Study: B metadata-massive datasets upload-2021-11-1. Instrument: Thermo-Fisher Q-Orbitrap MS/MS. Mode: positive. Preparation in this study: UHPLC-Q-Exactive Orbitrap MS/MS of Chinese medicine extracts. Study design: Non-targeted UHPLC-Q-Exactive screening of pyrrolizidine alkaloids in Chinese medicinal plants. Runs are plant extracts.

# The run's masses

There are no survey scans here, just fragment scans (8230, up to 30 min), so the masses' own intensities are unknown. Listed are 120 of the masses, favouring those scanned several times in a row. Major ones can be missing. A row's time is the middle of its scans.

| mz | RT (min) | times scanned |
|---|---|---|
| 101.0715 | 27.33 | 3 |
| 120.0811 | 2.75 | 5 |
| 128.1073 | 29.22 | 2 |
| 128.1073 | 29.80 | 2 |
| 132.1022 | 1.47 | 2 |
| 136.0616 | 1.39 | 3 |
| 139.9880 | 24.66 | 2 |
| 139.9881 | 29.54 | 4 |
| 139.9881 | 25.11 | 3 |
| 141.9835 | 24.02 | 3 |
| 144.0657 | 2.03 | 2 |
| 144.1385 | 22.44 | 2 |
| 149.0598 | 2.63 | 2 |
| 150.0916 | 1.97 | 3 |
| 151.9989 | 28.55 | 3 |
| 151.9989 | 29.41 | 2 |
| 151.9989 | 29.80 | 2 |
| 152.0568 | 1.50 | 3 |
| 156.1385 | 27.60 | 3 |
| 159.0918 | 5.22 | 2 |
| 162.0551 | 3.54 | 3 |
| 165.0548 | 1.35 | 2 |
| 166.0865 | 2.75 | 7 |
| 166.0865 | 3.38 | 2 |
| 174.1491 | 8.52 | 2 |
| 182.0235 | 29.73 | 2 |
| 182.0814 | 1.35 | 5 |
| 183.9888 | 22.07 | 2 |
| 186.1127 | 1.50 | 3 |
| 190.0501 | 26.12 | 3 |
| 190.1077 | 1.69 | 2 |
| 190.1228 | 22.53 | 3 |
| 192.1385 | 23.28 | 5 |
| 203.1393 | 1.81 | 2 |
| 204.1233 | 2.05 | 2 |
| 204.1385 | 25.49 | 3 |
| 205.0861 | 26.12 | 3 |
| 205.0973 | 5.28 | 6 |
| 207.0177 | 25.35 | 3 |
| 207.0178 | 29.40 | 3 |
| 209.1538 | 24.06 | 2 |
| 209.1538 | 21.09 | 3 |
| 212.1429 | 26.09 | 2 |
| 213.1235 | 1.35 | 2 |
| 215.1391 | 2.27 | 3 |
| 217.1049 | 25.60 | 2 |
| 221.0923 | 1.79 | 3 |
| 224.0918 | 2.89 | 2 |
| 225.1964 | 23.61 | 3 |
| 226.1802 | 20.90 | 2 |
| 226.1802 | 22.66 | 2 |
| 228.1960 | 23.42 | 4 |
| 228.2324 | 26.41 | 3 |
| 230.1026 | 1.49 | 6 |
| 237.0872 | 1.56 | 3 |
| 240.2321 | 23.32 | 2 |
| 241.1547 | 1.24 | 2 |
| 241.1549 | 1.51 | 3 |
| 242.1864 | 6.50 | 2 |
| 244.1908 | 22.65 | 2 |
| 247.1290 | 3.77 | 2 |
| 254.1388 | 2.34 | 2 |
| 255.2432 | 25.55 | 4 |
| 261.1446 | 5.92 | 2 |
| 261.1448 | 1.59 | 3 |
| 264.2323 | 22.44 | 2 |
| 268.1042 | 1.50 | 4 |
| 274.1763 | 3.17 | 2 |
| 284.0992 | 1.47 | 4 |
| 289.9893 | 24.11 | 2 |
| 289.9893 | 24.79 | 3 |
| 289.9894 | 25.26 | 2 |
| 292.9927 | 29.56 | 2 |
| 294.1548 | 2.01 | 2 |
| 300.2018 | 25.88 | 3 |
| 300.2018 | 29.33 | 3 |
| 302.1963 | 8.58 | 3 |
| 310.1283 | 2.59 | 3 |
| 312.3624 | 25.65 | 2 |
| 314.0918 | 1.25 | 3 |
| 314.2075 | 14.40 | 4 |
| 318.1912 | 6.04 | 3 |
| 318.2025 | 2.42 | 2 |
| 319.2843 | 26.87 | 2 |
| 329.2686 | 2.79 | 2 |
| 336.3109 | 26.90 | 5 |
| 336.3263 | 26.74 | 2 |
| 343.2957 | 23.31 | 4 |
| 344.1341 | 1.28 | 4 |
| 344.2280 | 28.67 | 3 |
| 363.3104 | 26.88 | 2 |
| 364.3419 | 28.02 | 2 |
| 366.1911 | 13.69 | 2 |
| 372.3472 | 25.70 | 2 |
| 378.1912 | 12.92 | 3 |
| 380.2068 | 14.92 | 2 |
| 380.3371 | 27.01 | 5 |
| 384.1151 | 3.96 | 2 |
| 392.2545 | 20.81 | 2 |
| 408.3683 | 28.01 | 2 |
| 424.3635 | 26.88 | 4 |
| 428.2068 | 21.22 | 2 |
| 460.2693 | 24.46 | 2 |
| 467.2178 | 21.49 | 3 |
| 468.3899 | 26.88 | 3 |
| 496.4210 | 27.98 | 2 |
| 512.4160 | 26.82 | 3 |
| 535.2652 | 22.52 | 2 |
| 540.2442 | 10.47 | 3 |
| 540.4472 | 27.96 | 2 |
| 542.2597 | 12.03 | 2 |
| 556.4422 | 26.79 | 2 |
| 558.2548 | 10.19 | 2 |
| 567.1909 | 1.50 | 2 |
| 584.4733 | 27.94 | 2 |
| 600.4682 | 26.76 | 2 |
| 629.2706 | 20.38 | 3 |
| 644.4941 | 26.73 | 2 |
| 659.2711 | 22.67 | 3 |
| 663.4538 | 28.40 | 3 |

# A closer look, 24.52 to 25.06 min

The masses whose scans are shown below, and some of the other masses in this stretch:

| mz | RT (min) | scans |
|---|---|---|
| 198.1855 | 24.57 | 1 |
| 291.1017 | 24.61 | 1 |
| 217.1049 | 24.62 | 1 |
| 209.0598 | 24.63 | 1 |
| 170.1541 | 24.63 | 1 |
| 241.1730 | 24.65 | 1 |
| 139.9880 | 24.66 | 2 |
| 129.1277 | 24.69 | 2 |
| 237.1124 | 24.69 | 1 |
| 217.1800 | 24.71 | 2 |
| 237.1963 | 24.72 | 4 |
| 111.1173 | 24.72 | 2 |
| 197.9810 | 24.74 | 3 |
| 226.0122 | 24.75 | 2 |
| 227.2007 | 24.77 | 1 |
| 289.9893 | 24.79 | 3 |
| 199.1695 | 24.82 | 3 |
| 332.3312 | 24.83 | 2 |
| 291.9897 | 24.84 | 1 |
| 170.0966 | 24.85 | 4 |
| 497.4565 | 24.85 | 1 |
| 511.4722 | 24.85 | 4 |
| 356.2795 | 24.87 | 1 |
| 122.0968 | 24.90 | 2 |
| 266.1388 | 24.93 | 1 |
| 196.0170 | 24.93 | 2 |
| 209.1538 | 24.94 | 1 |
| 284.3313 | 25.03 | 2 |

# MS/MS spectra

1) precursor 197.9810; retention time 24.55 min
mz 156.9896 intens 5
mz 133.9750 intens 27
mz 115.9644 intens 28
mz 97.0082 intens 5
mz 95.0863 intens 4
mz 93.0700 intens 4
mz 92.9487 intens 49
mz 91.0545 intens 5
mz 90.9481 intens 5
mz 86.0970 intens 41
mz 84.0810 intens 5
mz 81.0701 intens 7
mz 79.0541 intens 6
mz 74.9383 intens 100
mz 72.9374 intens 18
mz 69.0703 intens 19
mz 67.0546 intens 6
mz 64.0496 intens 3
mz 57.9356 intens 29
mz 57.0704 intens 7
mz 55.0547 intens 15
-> Likely inorganic or metal-containing ion.

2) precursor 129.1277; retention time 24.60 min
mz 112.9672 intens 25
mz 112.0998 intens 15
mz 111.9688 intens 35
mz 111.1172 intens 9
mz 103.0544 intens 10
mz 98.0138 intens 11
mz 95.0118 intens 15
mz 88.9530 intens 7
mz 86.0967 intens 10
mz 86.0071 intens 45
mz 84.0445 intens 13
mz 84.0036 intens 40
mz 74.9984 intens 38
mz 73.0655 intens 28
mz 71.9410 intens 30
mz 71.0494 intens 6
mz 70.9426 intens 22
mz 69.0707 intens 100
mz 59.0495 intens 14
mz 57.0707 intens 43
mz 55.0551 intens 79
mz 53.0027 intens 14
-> C8H17O+; most likely C8H16O as [M+H]+. No structure assigned.

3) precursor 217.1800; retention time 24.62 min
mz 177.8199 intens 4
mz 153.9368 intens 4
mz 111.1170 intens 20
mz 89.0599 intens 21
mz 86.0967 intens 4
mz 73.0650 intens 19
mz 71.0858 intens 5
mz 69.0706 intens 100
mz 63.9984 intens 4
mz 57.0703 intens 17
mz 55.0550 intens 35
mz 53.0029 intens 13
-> C12H25O3+; most likely C12H24O3 as [M+H]+. No structure assigned.
Peaks:
- 53.0029 C3HO+
- 55.0550 C4H7+
- 57.0703 C4H9+
- 69.0706 C5H9+
- 71.0858 C5H11+
- 73.0650 C4H9O+
- 111.1170 C8H15+
Ranked candidates for C12H24O3 [M+H]+:
- CC(C)C(=O)OCC(C)(C)C(O)C(C)C (0.28)
- (1-hydroxy-2,2,4-trimethylpentan-3-yl) 2-methylpropanoate, CC(C)C(=O)OC(C(C)C)C(C)(C)CO (0.07)
- 3-hydroxy-2,4,4-trimethylpentyl 2-methylpropanoate, CC(C)C(=O)OCC(C)C(O)C(C)(C)C (0.03)
- CC(C)C(=O)OC(C(C)CO)C(C)(C)C (0.03)
- not listed (0.59)

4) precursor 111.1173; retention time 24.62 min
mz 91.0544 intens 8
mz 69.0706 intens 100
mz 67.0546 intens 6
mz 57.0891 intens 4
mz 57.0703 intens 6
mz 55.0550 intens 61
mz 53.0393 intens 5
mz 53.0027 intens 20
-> Composition C8H15+; not identified further.
Peaks:
- 53.0393 C4H5+ (loss of C4H10)
- 55.0550 C4H7+ (loss of C4H8)
- 57.0703 C4H9+ (loss of C4H6)
- 67.0546 C5H7+ (loss of C3H8)
- 69.0706 C5H9+ (loss of C3H6)

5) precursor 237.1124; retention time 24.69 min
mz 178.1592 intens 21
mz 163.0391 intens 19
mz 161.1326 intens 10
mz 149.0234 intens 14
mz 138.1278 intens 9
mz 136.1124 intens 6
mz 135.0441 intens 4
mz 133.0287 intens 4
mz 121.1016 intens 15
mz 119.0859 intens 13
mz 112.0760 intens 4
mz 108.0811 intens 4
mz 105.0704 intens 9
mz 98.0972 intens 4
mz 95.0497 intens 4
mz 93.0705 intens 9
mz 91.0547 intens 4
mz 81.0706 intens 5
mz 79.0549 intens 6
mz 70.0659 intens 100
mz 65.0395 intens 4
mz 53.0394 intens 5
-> Low-mass fragments fit 161.1326 C12H17+, 149.0234 C8H5O3+, 121.1016 C9H13+, 119.0859 C9H11+, 105.0704 C8H9+, 93.0705 C7H9+, 79.0549 C6H7+.

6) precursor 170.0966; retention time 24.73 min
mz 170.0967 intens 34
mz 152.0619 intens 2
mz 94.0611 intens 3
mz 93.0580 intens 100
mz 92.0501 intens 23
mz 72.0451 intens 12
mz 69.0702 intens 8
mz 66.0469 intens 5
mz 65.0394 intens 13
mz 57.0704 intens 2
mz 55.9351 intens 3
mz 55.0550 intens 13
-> Composition C12H12N+; not identified further. Class: Benzene and substituted derivatives.
Peaks:
- 55.0550 C4H7+
- 65.0394 C5H5+
- 92.0501 C6H6N+ (loss of C6H6)
- 93.0580 C6H7N+•
- 170.0967 C12H12N+ precursor

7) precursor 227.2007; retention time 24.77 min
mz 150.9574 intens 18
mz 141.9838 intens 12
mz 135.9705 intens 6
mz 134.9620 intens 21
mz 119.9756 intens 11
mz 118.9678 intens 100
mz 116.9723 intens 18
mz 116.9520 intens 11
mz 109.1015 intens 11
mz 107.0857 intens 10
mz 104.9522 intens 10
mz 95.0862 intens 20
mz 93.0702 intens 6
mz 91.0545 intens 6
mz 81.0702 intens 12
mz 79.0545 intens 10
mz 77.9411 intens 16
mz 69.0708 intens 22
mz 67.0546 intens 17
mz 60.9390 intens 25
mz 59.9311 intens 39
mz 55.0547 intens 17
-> Best ion formula, uncertain: C14H27O2+. Much of the strong signal is not assigned to this ion.

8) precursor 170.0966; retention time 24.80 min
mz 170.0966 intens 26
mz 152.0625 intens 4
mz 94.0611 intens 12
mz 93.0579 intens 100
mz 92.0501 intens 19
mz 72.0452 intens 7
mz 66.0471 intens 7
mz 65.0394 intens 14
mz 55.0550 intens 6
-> Composition C12H12N+; not identified further. Class: Benzene and substituted derivatives.
Peaks:
- 55.0550 C4H7+
- 65.0394 C5H5+
- 92.0501 C6H6N+ (loss of C6H6)
- 93.0579 C6H7N+•
- 170.0966 C12H12N+ precursor

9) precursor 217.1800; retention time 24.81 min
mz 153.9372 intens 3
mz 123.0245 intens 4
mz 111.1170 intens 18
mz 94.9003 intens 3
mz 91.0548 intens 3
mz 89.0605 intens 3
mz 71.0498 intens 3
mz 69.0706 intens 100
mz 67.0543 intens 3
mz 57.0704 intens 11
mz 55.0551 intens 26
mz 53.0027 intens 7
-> C12H25O3+; most likely C12H24O3 as [M+H]+. No structure assigned.
Peaks:
- 53.0027 C3HO+
- 55.0551 C4H7+
- 57.0704 C4H9+
- 69.0706 C5H9+
- 111.1170 C8H15+
Ranked candidates for C12H24O3 [M+H]+:
- CC(C)C(=O)OCC(C)(C)C(O)C(C)C (0.28)
- (1-hydroxy-2,2,4-trimethylpentan-3-yl) 2-methylpropanoate, CC(C)C(=O)OC(C(C)C)C(C)(C)CO (0.07)
- 3-hydroxy-2,4,4-trimethylpentyl 2-methylpropanoate, CC(C)C(=O)OCC(C)C(O)C(C)(C)C (0.03)
- CC(C)C(=O)OC(C(C)CO)C(C)(C)C (0.03)
- not listed (0.59)

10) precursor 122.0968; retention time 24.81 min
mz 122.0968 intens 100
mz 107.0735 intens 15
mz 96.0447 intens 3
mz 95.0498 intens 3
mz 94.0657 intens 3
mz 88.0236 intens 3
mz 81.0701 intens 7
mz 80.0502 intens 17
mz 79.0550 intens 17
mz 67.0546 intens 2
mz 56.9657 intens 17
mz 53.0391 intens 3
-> Composition C8H12N+; not identified further.
Peaks:
- 53.0391 C4H5+ (loss of C4H7N)
- 67.0546 C5H7+ (loss of C3H5N)
- 79.0550 C6H7+ (loss of C2H5N)
- 80.0502 C5H6N+ (loss of C3H6)
- 81.0701 C6H9+ (loss of C2H3N)
- 94.0657 C6H8N+ (loss of C2H4)
- 107.0735 C7H9N+•
- 122.0968 C8H12N+ precursor

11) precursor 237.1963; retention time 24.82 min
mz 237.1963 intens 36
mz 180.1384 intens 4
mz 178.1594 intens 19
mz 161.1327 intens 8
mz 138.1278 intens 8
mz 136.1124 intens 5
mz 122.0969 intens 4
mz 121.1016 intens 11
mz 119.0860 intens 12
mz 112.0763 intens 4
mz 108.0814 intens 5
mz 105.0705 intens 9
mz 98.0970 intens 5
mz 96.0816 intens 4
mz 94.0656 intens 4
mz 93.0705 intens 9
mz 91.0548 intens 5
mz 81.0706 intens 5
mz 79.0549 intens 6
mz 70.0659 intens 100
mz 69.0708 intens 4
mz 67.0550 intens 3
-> C14H25N2O+; most likely C14H24N2O as [M+H]+. No structure assigned.
Peaks:
- 70.0659 C4H8N+
- 79.0549 C6H7+
- 81.0706 C6H9+
- 91.0548 C7H7+
- 93.0705 C7H9+
- 98.0970 C6H12N+
- 105.0705 C8H9+
- 108.0814 C7H10N+
- 119.0860 C9H11+
- 121.1016 C9H13+
- 136.1124 C9H14N+
- 138.1278 C9H16N+ (loss of C5H9NO)
- 161.1327 C12H17+ (loss of C2H8N2O)
- 178.1594 C12H20N+ (loss of C2H5NO)
- 237.1963 C14H25N2O+ precursor

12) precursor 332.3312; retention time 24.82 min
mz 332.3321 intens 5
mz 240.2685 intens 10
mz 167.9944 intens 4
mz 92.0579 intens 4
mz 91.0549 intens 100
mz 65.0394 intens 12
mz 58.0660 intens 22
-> Benzyl-dimethyl-tetradecylammonium, CCCCCCCCCCCCCC[N+](C)(C)Cc1ccccc1 or a close isomer (C23H42N, [M]+).
Peaks:
- 58.0660 C3H8N+
- 65.0394 C5H5+
- 91.0549 C7H7+
- 240.2685 C16H34N+ (loss of C7H8)
- 332.3321 C23H42N+ precursor

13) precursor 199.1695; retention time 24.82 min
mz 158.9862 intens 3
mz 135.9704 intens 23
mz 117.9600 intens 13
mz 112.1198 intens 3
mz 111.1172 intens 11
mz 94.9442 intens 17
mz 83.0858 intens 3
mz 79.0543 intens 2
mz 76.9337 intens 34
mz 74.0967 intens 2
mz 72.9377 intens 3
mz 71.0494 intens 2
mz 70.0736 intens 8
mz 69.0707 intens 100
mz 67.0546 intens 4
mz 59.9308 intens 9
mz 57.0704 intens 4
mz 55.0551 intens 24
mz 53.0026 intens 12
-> Composition C12H23O2+; not identified further.
Peaks:
- 53.0026 C3HO+
- 55.0551 C4H7+
- 67.0546 C5H7+
- 69.0707 C5H9+
- 111.1172 C8H15+ (loss of C4H8O2)

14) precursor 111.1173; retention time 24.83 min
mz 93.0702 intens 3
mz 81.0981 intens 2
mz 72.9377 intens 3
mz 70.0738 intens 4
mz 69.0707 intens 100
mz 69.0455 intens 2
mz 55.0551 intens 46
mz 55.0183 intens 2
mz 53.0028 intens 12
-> Composition C8H15+; not identified further.
Peaks:
- 55.0551 C4H7+ (loss of C4H8)
- 69.0707 C5H9+ (loss of C3H6)

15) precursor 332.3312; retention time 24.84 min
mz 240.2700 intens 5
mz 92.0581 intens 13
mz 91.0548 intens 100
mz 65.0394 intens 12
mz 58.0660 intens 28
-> Benzyl-dimethyl-tetradecylammonium, CCCCCCCCCCCCCC[N+](C)(C)Cc1ccccc1 or a close isomer (C23H42N, [M]+). Class: Benzene and substituted derivatives.
Peaks:
- 58.0660 C3H8N+
- 65.0394 C5H5+
- 91.0548 C7H7+
- 240.2700 C16H34N+ (loss of C7H8)

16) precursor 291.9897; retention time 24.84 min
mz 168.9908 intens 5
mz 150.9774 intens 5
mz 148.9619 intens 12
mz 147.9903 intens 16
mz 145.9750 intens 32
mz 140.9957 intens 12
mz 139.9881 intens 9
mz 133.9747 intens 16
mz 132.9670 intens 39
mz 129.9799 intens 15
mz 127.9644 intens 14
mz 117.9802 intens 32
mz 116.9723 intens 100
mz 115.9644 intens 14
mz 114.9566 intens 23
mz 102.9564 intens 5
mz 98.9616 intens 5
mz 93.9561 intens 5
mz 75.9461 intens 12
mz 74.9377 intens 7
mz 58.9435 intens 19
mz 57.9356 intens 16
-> Likely inorganic or metal-containing ion.

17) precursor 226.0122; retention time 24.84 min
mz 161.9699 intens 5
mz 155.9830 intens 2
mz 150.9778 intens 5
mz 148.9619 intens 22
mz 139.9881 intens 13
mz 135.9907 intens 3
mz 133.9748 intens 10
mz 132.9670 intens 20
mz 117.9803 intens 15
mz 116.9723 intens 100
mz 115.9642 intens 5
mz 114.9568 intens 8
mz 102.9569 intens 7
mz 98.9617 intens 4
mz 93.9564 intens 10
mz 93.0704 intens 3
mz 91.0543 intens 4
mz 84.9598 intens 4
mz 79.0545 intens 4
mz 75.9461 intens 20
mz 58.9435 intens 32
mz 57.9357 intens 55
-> Likely inorganic or metal-containing ion.

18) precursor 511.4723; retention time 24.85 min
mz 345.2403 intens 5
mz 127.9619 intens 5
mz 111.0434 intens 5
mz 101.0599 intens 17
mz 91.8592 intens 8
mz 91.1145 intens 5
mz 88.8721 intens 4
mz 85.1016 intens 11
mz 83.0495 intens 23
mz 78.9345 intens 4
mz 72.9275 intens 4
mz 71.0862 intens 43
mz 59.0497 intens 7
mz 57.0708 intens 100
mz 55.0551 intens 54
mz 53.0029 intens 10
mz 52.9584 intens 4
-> Best ion formula, uncertain: C32H63O4+.
Peaks:
- 53.0029 C3HO+
- 55.0551 C4H7+
- 57.0708 C4H9+
- 59.0497 C3H7O+
- 71.0862 C5H11+
- 83.0495 C5H7O+
- 85.1016 C6H13+
- 101.0599 C5H9O2+
- 111.0434 C6H7O2+

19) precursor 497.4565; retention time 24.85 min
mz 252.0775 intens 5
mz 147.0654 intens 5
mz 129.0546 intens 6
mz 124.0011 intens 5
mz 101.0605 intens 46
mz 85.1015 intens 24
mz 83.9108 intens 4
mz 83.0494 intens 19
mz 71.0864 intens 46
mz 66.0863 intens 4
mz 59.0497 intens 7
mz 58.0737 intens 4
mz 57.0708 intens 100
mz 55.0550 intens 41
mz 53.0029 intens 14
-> Best ion formula, uncertain: C31H61O4+.
Peaks:
- 53.0029 C3HO+
- 55.0550 C4H7+
- 57.0708 C4H9+
- 59.0497 C3H7O+
- 71.0864 C5H11+
- 83.0494 C5H7O+
- 85.1015 C6H13+
- 101.0605 C5H9O2+
- 129.0546 C6H9O3+
- 147.0654 C6H11O4+

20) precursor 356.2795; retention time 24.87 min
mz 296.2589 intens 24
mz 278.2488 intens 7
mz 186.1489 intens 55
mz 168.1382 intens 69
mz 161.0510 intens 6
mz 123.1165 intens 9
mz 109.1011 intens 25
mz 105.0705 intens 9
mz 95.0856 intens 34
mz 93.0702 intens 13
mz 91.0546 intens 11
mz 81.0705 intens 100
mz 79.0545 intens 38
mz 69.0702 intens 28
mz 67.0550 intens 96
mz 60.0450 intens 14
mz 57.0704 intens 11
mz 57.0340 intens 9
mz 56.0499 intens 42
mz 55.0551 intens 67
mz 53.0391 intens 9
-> Composition C20H38NO4+; not identified further.
Peaks:
- 53.0391 C4H5+
- 55.0551 C4H7+
- 56.0499 C3H6N+
- 57.0340 C3H5O+
- 57.0704 C4H9+
- 60.0450 C2H6NO+
- 67.0550 C5H7+
- 69.0702 C5H9+
- 79.0545 C6H7+
- 81.0705 C6H9+
- 91.0546 C7H7+
- 93.0702 C7H9+
- 95.0856 C7H11+
- 105.0705 C8H9+
- 109.1011 C8H13+
- 123.1165 C9H15+
- 168.1382 C10H18NO+
- 186.1489 C10H20NO2+
- 278.2488 C18H32NO+ (loss of C2H6O3)
- 296.2589 C18H34NO2+ (loss of C2H4O2)

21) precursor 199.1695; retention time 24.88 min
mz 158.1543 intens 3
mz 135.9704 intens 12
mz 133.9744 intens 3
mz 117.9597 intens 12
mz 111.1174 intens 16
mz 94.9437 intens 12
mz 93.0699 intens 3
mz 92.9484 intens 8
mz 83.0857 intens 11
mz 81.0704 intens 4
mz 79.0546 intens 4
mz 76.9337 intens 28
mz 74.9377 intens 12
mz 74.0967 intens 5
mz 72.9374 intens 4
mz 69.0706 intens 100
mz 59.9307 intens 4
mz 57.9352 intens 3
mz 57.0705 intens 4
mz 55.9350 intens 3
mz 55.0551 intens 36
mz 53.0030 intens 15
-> Composition C12H23O2+; not identified further.
Peaks:
- 53.0030 C3HO+
- 55.0551 C4H7+
- 69.0706 C5H9+
- 83.0857 C6H11+
- 111.1174 C8H15+ (loss of C4H8O2)

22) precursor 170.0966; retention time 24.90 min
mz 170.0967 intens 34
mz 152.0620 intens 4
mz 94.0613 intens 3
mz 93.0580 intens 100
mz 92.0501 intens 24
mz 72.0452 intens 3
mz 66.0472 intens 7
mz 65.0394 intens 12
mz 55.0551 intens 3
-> Composition C12H12N+; not identified further.
Peaks:
- 65.0394 C5H5+
- 92.0501 C6H6N+ (loss of C6H6)
- 93.0580 C6H7N+•
- 170.0967 C12H12N+ precursor

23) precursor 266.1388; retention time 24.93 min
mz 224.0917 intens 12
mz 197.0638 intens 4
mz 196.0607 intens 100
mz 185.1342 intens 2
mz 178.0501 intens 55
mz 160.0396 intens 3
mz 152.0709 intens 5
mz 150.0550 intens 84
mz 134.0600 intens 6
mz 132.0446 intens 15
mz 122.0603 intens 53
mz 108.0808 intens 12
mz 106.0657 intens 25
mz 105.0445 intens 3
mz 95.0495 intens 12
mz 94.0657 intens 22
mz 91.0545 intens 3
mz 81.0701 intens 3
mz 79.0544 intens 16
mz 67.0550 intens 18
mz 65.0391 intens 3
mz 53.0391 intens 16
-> Composition C14H20NO4+; not identified further.
Peaks:
- 53.0391 C4H5+
- 67.0550 C5H7+
- 79.0544 C6H7+
- 94.0657 C6H8N+
- 95.0495 C6H7O+
- 106.0657 C7H8N+
- 108.0808 C7H10N+
- 122.0603 C7H8NO+
- 132.0446 C8H6NO+
- 134.0600 C8H8NO+
- 150.0550 C8H8NO2+
- 152.0709 C8H10NO2+
- 178.0501 C9H8NO3+ (loss of C5H12O)
- 196.0607 C9H10NO4+ (loss of C5H10)
- 224.0917 C11H14NO4+ (loss of C3H6)

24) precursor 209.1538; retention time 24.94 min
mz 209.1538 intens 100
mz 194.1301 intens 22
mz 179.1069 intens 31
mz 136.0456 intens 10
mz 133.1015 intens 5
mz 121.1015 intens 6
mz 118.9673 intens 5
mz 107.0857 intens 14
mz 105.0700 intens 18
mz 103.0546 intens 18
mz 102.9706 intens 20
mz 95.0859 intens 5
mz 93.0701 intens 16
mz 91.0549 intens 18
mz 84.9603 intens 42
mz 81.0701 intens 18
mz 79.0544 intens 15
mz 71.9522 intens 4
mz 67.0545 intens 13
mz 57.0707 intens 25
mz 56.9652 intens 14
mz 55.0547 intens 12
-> C13H21O2+; most likely C13H20O2 as [M+H]+. No structure assigned.
Peaks:
- 55.0547 C4H7+
- 57.0707 C4H9+
- 67.0545 C5H7+
- 79.0544 C6H7+
- 81.0701 C6H9+
- 91.0549 C7H7+
- 93.0701 C7H9+
- 95.0859 C7H11+
- 103.0546 C8H7+
- 105.0700 C8H9+
- 107.0857 C8H11+
- 121.1015 C9H13+ (loss of C4H8O2)
- 133.1015 C10H13+ (loss of C3H8O2)
- 179.1069 C11H15O2+ (loss of C2H6)
- 194.1301 C12H18O2+•
- 209.1538 C13H21O2+ precursor

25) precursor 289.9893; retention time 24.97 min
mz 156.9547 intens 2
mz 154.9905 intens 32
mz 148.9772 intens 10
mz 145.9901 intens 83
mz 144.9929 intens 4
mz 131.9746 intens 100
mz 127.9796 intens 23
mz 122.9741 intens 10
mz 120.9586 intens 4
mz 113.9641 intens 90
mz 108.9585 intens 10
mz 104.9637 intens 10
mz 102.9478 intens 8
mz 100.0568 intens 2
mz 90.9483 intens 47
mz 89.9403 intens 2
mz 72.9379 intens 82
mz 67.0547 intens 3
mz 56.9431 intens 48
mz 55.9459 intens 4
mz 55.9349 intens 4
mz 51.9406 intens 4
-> Likely inorganic or metal-containing ion.

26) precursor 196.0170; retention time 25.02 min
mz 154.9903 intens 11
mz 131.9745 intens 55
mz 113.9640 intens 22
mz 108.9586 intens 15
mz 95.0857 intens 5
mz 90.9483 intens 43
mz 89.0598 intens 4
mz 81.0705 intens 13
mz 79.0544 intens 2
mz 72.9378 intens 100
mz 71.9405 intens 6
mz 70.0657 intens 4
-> Likely inorganic or metal-containing ion.

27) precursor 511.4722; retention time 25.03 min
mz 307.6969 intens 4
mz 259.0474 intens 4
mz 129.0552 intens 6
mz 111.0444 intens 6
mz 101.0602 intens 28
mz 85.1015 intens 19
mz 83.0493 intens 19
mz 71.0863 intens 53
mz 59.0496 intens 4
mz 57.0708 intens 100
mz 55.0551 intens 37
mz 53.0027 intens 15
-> Best ion formula, uncertain: C32H63O4+.
Peaks:
- 53.0027 C3HO+
- 55.0551 C4H7+
- 57.0708 C4H9+
- 71.0863 C5H11+
- 83.0493 C5H7O+
- 85.1015 C6H13+
- 101.0602 C5H9O2+
- 111.0444 C6H7O2+
- 129.0552 C6H9O3+

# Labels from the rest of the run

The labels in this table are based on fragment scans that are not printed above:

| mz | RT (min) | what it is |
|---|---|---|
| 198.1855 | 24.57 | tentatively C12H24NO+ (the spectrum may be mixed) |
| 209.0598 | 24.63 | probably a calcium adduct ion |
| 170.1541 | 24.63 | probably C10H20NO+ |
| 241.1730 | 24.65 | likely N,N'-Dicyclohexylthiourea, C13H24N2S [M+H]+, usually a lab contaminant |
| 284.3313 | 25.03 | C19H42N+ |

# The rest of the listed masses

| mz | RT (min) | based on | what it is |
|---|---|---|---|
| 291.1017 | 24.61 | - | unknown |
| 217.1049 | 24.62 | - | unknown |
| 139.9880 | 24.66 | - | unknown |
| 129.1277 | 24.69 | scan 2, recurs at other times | probably C8H16O [M+H]+ (perhaps background, or a peak's tail) |
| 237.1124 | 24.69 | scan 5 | unknown |
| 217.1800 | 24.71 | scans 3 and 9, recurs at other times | probably C12H24O3 [M+H]+ (perhaps background, or a peak's tail) |
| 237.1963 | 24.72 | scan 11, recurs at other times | probably C14H24N2O [M+H]+ (perhaps background, or a peak's tail) |
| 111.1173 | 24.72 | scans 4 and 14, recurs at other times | C8H15+ (perhaps background, or a peak's tail) |
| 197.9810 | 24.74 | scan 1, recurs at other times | probably an inorganic or metal-containing ion (perhaps background, or a peak's tail) |
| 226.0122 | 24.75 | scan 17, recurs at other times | probably an inorganic or metal-containing ion (perhaps background, or a peak's tail) |
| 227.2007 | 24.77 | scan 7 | tentatively C14H27O2+ (the spectrum may be mixed) |
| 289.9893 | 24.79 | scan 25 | probably an inorganic or metal-containing ion |
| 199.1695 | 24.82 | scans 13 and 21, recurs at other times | C12H23O2+ (perhaps background, or a peak's tail) |
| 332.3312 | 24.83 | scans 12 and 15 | Benzyl-dimethyl-tetradecylammonium or an isomer, C23H42N [M]+, usually a lab contaminant |
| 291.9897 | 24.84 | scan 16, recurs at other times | probably an inorganic or metal-containing ion (perhaps background, or a peak's tail) |
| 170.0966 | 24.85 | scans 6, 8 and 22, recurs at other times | C12H12N+ (perhaps background, or a peak's tail) |
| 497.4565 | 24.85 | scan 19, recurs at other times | tentatively C31H61O4+ (perhaps background, or a peak's tail) |
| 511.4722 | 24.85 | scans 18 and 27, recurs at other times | tentatively C32H63O4+ (perhaps background, or a peak's tail) |
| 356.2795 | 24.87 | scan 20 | C20H38NO4+ |
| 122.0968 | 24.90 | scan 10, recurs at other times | C8H12N+ (perhaps background, or a peak's tail) |
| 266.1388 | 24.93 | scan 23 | C14H20NO4+ |
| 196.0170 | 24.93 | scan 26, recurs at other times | probably an inorganic or metal-containing ion (perhaps background, or a peak's tail) |
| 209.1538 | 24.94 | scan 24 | probably C13H20O2 [M+H]+ |